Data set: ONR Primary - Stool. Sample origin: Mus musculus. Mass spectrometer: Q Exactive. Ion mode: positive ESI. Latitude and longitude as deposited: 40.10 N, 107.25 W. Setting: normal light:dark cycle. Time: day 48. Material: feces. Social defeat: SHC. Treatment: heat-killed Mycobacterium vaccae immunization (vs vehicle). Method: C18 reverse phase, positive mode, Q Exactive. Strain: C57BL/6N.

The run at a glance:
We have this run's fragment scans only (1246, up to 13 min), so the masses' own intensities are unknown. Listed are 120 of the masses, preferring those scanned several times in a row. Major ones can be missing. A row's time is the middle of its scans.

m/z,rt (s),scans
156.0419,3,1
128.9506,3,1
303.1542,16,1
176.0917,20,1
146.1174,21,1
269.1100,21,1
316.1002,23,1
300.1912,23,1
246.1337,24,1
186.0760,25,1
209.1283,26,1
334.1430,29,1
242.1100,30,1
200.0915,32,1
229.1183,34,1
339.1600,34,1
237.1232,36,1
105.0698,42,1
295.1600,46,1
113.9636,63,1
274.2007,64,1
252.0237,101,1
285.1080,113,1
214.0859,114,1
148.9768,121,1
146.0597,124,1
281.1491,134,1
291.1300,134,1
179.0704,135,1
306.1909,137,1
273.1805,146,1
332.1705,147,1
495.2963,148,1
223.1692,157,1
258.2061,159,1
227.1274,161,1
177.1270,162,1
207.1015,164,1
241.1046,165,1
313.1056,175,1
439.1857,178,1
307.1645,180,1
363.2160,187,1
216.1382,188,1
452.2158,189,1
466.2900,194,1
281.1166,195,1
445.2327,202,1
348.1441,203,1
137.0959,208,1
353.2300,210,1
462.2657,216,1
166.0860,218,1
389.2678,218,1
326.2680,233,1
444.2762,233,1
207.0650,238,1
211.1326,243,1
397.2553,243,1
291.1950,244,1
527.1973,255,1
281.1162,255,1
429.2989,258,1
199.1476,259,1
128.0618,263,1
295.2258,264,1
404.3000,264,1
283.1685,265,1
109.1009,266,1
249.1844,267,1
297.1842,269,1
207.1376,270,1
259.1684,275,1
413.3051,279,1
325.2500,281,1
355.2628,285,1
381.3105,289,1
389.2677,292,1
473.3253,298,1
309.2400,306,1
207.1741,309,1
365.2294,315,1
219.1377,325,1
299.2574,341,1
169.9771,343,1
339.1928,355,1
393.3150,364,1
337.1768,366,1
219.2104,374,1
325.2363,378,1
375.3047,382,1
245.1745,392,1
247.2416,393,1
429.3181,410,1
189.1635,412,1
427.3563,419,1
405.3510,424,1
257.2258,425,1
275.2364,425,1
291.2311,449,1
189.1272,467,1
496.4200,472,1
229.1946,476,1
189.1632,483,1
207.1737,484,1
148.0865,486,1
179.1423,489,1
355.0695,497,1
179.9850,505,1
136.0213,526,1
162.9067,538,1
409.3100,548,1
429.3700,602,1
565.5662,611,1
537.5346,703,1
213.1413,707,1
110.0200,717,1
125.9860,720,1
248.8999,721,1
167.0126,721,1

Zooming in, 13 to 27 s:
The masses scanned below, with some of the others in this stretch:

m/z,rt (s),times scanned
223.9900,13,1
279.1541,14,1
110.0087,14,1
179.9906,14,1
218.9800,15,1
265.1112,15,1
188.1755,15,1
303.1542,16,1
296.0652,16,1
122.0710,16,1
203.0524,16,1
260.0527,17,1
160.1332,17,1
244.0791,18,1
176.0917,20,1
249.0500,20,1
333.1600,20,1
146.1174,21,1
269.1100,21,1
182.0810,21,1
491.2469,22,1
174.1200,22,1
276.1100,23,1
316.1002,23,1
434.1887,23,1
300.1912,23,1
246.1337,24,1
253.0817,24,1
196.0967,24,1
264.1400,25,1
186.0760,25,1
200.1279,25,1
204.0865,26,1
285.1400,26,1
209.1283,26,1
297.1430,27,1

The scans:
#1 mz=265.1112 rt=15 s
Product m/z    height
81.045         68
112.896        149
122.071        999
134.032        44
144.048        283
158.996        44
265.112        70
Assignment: Ion formula C12H17N4OS+; adduct and structure open. Confidence 1.00. Class: Diazines.
Assigned peaks:
  81.045 C4H5N2+
  122.071 C6H8N3+
  144.048 C6H10NOS+
  265.112 C12H17N4OS+ precursor

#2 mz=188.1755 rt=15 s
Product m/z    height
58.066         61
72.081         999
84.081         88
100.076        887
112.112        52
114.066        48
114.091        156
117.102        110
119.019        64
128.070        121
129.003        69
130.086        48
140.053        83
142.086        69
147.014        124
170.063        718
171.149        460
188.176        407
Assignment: C9H21N3O, seen as [M+H]+. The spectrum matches N1-Acetylspermidine, NCCCCNCCCNC(C)=O (MSI level 2). Class: Carboximidic acids and derivatives.
Assigned peaks:
  58.066 C3H8N+
  72.081 C4H10N+
  84.081 C5H10N+
  100.076 C5H10NO+
  112.112 C7H14N+
  114.091 C6H12NO+
  117.102 C5H13N2O+
  171.149 C9H19N2O+
  188.176 C9H22N3O+ precursor

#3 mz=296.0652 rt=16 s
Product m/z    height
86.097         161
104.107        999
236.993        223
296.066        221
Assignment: Glycero-3-phosphocholine, C[N+](C)(C)CCOP(=O)([O-])OCC(O)CO; C8H20NO6P, [M+K]+. No standard was run. Confidence 0.95. Class: Glycerophospholipids.
Assigned peaks:
  86.097 C5H12N+
  104.107 C5H14NO+ choline
  236.993 C5H11KO6P+
  296.066 C8H20KNO6P+ precursor
Possible structures for C8H20NO6P [M+K]+ (probability):
  Glycero-3-phosphocholine, C[N+](C)(C)CCOP(=O)([O-])OCC(O)CO (0.95)
  not listed (0.05)

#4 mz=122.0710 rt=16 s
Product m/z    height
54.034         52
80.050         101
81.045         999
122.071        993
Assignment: Ion formula C6H8N3+; adduct and structure open. Confidence 1.00.
Assigned peaks:
  54.034 C3H4N+
  80.050 C5H6N+
  81.045 C4H5N2+
  122.071 C6H8N3+ precursor

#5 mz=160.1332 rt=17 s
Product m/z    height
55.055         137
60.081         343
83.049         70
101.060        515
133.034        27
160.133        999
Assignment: Ion formula C8H18NO2+; adduct and structure open. Confidence 1.00.
Assigned peaks:
  55.055 C4H7+
  60.081 C3H10N+
  83.049 C5H7O+
  101.060 C5H9O2+
  160.133 C8H18NO2+ precursor

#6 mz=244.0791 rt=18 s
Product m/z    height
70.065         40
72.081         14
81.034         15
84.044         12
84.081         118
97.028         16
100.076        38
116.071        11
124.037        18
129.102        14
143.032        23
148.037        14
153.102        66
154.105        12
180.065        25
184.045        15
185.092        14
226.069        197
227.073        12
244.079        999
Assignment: Ion C8H15NNaO6+, likely [M+Na]+ of C8H15NO6; structure open. Confidence 0.97. Class: Organooxygen compounds.
Assigned peaks:
  70.065 C4H8N+
  72.081 C4H10N+
  81.034 C5H5O+
  84.044 C4H6NO+
  84.081 C5H10N+
  97.028 C5H5O2+
  100.076 C5H10NO+
  116.071 C5H10NO2+
  124.037 C4H7NNaO2+
  143.032 C4H8NaO4+
  226.069 C8H13NNaO5+
  244.079 C8H15NNaO6+ precursor

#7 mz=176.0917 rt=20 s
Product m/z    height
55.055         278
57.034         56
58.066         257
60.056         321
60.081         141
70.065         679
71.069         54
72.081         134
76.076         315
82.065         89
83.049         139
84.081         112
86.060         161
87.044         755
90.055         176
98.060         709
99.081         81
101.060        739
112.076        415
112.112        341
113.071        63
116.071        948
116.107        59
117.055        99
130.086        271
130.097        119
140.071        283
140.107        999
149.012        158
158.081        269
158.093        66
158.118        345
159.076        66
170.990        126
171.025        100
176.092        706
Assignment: Ion C7H14NO4+, likely [M+H]+ of C7H13NO4; structure open. Confidence 0.97. Class: Carboxylic acids and derivatives.
Assigned peaks:
  55.055 C4H7+
  57.034 C3H5O+
  58.066 C3H8N+
  60.081 C3H10N+
  70.065 C4H8N+
  72.081 C4H10N+
  76.076 C3H10NO+
  82.065 C5H8N+
  83.049 C5H7O+
  84.081 C5H10N+
  86.060 C4H8NO+
  87.044 C4H7O2+
  90.055 C3H8NO2+
  98.060 C5H8NO+
  99.081 C6H11O+
  101.060 C5H9O2+
  112.076 C6H10NO+
  116.071 C5H10NO2+
  117.055 C5H9O3+
  130.086 C6H12NO2+
  140.071 C7H10NO2+
  158.081 C7H12NO3+
  176.092 C7H14NO4+ precursor
Possible structures for C7H13NO4 [M+H]+ (probability):
  Spermidic acid, O=C(O)CCCNCCC(=O)O (0.15)
  CC(CC(=O)O)NC(C)C(=O)O (0.05)
  not listed (0.80)

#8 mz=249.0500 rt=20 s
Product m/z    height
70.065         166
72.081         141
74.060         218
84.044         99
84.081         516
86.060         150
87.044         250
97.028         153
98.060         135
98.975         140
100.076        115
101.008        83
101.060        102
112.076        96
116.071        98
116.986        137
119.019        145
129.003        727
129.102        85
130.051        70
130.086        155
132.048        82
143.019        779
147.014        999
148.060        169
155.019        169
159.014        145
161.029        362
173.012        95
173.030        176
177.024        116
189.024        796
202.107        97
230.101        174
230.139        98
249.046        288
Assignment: Fragments with one fitting formula: 101.060 C5H9O2+, 98.060 C5H8NO+, 97.028 C5H5O2+, 87.044 C4H7O2+, 86.060 C4H8NO+, 84.044 C4H6NO+, 74.060 C3H8NO+, 70.065 C4H8N+.

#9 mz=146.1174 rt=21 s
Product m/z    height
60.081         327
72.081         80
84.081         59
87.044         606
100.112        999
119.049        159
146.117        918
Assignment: Ion formula C7H16NO2+; adduct and structure open. Confidence 1.00. Class: Carboxylic acids and derivatives.
Assigned peaks:
  60.081 C3H10N+
  72.081 C4H10N+
  84.081 C5H10N+
  87.044 C4H7O2+
  100.112 C6H14N+
  146.117 C7H16NO2+ precursor

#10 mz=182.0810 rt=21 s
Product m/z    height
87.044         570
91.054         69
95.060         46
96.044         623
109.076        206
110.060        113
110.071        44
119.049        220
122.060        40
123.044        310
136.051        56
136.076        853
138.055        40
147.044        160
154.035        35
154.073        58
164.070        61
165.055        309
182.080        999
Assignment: Ion formula C9H12NO3+; adduct and structure open. Confidence 1.00.
Assigned peaks:
  87.044 C4H7O2+
  91.054 C7H7+
  96.044 C5H6NO+
  110.060 C6H8NO+
  119.049 C8H7O+
  122.060 C7H8NO+
  123.044 C7H7O2+
  136.076 C8H10NO+
  138.055 C7H8NO2+
  147.044 C9H7O2+
  164.070 C9H10NO2+
  165.055 C9H9O3+
  182.080 C9H12NO3+ precursor
Possible structures for C9H11NO3 [M+H]+ (probability):
  4-(4-oxo-1-pyridinyl)butanoic acid, O=C(O)CCCn1ccc(=O)cc1 (0.06)
  4-(2-oxo-1-pyridinyl)butanoic acid, O=C(O)CCCn1ccccc1=O (0.04)
  O=C([O-])CCC[n+]1cccc(O)c1 (in silico) (0.04)
  not listed (0.86)

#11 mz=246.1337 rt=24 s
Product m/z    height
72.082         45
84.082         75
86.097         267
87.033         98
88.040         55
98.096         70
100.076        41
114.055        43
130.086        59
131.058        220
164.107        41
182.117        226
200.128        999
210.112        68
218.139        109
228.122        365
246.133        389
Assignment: Ion formula C11H20NO5+; adduct and structure open. Confidence 1.00. Class: Carboxylic acids and derivatives.
Assigned peaks:
  98.096 C6H12N+
  100.076 C5H10NO+
  114.055 C5H8NO2+
  130.086 C6H12NO2+
  164.107 C10H14NO+
  182.117 C10H16NO2+
  200.128 C10H18NO3+
  210.112 C11H16NO3+
  218.139 C10H20NO4+
  228.122 C11H18NO4+
  246.133 C11H20NO5+ precursor

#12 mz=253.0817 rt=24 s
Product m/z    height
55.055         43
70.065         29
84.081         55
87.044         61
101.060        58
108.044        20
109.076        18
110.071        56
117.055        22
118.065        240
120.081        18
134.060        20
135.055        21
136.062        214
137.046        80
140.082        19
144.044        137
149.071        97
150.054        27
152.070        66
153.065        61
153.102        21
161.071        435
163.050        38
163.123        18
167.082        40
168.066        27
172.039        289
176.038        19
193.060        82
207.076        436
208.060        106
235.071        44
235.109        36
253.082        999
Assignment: Ion C11H13N2O5+, likely [M+H]+ of C11H12N2O5; structure open. Confidence 0.85.
Assigned peaks:
  55.055 C4H7+
  70.065 C4H8N+
  84.081 C5H10N+
  87.044 C4H7O2+
  101.060 C5H9O2+
  108.044 C6H6NO+
  109.076 C6H9N2+
  117.055 C5H9O3+
  118.065 C8H8N+
  120.081 C8H10N+
  134.060 C8H8NO+
  135.055 C7H7N2O+
  144.044 C9H6NO+
  149.071 C8H9N2O+
  150.054 C8H8NO2+
  152.070 C8H10NO2+
  153.065 C7H9N2O2+
  153.102 C8H13N2O+
  161.071 C9H9N2O+
  163.050 C8H7N2O2+
  167.082 C8H11N2O2+
  168.066 C8H10NO3+
  172.039 C10H6NO2+
  193.060 C9H9N2O3+
  207.076 C10H11N2O3+
  208.060 C10H10NO4+
  235.071 C11H11N2O4+
  253.082 C11H13N2O5+ precursor
Possible structures for C11H12N2O5 [M+H]+ (probability):
  2-[(2-aminobenzoyl)amino]butanedioic acid, Nc1ccccc1C(=O)NC(CC(=O)O)C(=O)O (0.10)
  not listed (0.90)

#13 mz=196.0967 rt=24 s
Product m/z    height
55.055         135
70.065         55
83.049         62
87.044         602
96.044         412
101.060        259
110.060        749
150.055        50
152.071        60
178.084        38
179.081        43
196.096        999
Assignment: Ion formula C10H14NO3+; adduct and structure open. Confidence 0.99.
Assigned peaks:
  55.055 C4H7+
  70.065 C4H8N+
  83.049 C5H7O+
  87.044 C4H7O2+
  96.044 C5H6NO+
  101.060 C5H9O2+
  110.060 C6H8NO+
  150.055 C8H8NO2+
  152.071 C8H10NO2+
  196.096 C10H14NO3+ precursor

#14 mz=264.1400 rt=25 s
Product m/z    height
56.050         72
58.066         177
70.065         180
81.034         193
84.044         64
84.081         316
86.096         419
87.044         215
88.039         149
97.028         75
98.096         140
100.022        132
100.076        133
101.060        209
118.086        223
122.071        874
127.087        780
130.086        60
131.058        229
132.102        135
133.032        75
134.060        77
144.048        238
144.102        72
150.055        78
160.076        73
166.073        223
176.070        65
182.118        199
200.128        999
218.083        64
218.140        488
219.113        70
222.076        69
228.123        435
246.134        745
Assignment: Fragments with one fitting formula: 100.076 C5H10NO+, 98.096 C6H12N+, 86.096 C5H12N+, 84.081 C5H10N+, 84.044 C4H6NO+, 81.034 C5H5O+, 70.065 C4H8N+, 58.066 C3H8N+, 56.050 C3H6N+.

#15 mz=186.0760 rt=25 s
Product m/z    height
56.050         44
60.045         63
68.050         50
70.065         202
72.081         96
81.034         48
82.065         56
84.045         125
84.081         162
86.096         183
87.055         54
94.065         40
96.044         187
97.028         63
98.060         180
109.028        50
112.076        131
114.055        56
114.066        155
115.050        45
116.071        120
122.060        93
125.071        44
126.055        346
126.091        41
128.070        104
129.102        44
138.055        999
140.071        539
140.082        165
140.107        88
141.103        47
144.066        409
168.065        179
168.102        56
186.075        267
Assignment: Ion formula C8H12NO4+; adduct and structure open. Confidence 1.00.
Assigned peaks:
  56.050 C3H6N+
  60.045 C2H6NO+
  68.050 C4H6N+
  70.065 C4H8N+
  72.081 C4H10N+
  81.034 C5H5O+
  82.065 C5H8N+
  84.045 C4H6NO+
  84.081 C5H10N+
  86.096 C5H12N+
  94.065 C6H8N+
  96.044 C5H6NO+
  97.028 C5H5O2+
  98.060 C5H8NO+
  109.028 C6H5O2+
  112.076 C6H10NO+
  114.055 C5H8NO2+
  116.071 C5H10NO2+
  122.060 C7H8NO+
  126.055 C6H8NO2+
  128.070 C6H10NO2+
  138.055 C7H8NO2+
  140.071 C7H10NO2+
  144.066 C6H10NO3+
  168.065 C8H10NO3+
  186.075 C8H12NO4+ precursor

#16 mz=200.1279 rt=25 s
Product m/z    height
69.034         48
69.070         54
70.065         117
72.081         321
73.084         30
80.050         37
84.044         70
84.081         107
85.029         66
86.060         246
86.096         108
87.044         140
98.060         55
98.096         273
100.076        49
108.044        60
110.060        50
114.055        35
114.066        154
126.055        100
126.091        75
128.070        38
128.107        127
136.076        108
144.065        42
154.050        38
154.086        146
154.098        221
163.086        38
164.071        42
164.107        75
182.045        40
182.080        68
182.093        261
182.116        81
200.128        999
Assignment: Ion formula C10H18NO3+; adduct and structure open. Confidence 0.99.
Assigned peaks:
  69.034 C4H5O+
  69.070 C5H9+
  70.065 C4H8N+
  72.081 C4H10N+
  80.050 C5H6N+
  84.044 C4H6NO+
  84.081 C5H10N+
  85.029 C4H5O2+
  86.060 C4H8NO+
  86.096 C5H12N+
  87.044 C4H7O2+
  98.060 C5H8NO+
  98.096 C6H12N+
  100.076 C5H10NO+
  108.044 C6H6NO+
  110.060 C6H8NO+
  114.055 C5H8NO2+
  126.055 C6H8NO2+
  126.091 C7H12NO+
  128.070 C6H10NO2+
  128.107 C7H14NO+
  136.076 C8H10NO+
  144.065 C6H10NO3+
  154.086 C8H12NO2+
  164.107 C10H14NO+
  182.093 C10H14O3+•
  200.128 C10H18NO3+ precursor

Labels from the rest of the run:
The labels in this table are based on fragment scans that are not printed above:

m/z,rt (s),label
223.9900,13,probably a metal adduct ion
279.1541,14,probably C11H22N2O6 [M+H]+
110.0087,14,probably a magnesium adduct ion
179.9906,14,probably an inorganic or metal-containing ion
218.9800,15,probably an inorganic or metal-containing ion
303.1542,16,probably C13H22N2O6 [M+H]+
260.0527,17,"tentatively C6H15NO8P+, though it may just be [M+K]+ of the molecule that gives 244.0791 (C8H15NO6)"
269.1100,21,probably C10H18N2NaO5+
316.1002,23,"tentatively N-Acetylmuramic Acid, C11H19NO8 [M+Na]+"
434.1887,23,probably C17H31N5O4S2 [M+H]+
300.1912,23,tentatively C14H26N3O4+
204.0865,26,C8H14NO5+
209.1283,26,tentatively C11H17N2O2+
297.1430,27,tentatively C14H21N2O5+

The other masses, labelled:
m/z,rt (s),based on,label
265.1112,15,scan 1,C12H17N4OS+
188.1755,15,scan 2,"putatively N1-Acetylspermidine, C9H21N3O [M+H]+"
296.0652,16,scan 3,"Glycero-3-phosphocholine, C8H20NO6P [M+K]+"
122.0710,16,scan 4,C6H8N3+
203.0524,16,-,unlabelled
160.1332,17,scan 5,C8H18NO2+
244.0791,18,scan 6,probably C8H15NO6 [M+Na]+
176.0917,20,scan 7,probably C7H13NO4 [M+H]+
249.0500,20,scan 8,unlabelled
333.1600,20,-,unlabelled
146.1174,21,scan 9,C7H16NO2+
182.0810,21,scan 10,C9H12NO3+
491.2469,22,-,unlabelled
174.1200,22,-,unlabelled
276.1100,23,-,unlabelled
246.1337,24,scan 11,C11H20NO5+
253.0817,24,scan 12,probably C11H12N2O5 [M+H]+
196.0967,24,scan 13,C10H14NO3+
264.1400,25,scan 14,unlabelled
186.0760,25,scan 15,C8H12NO4+
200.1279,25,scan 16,C10H18NO3+
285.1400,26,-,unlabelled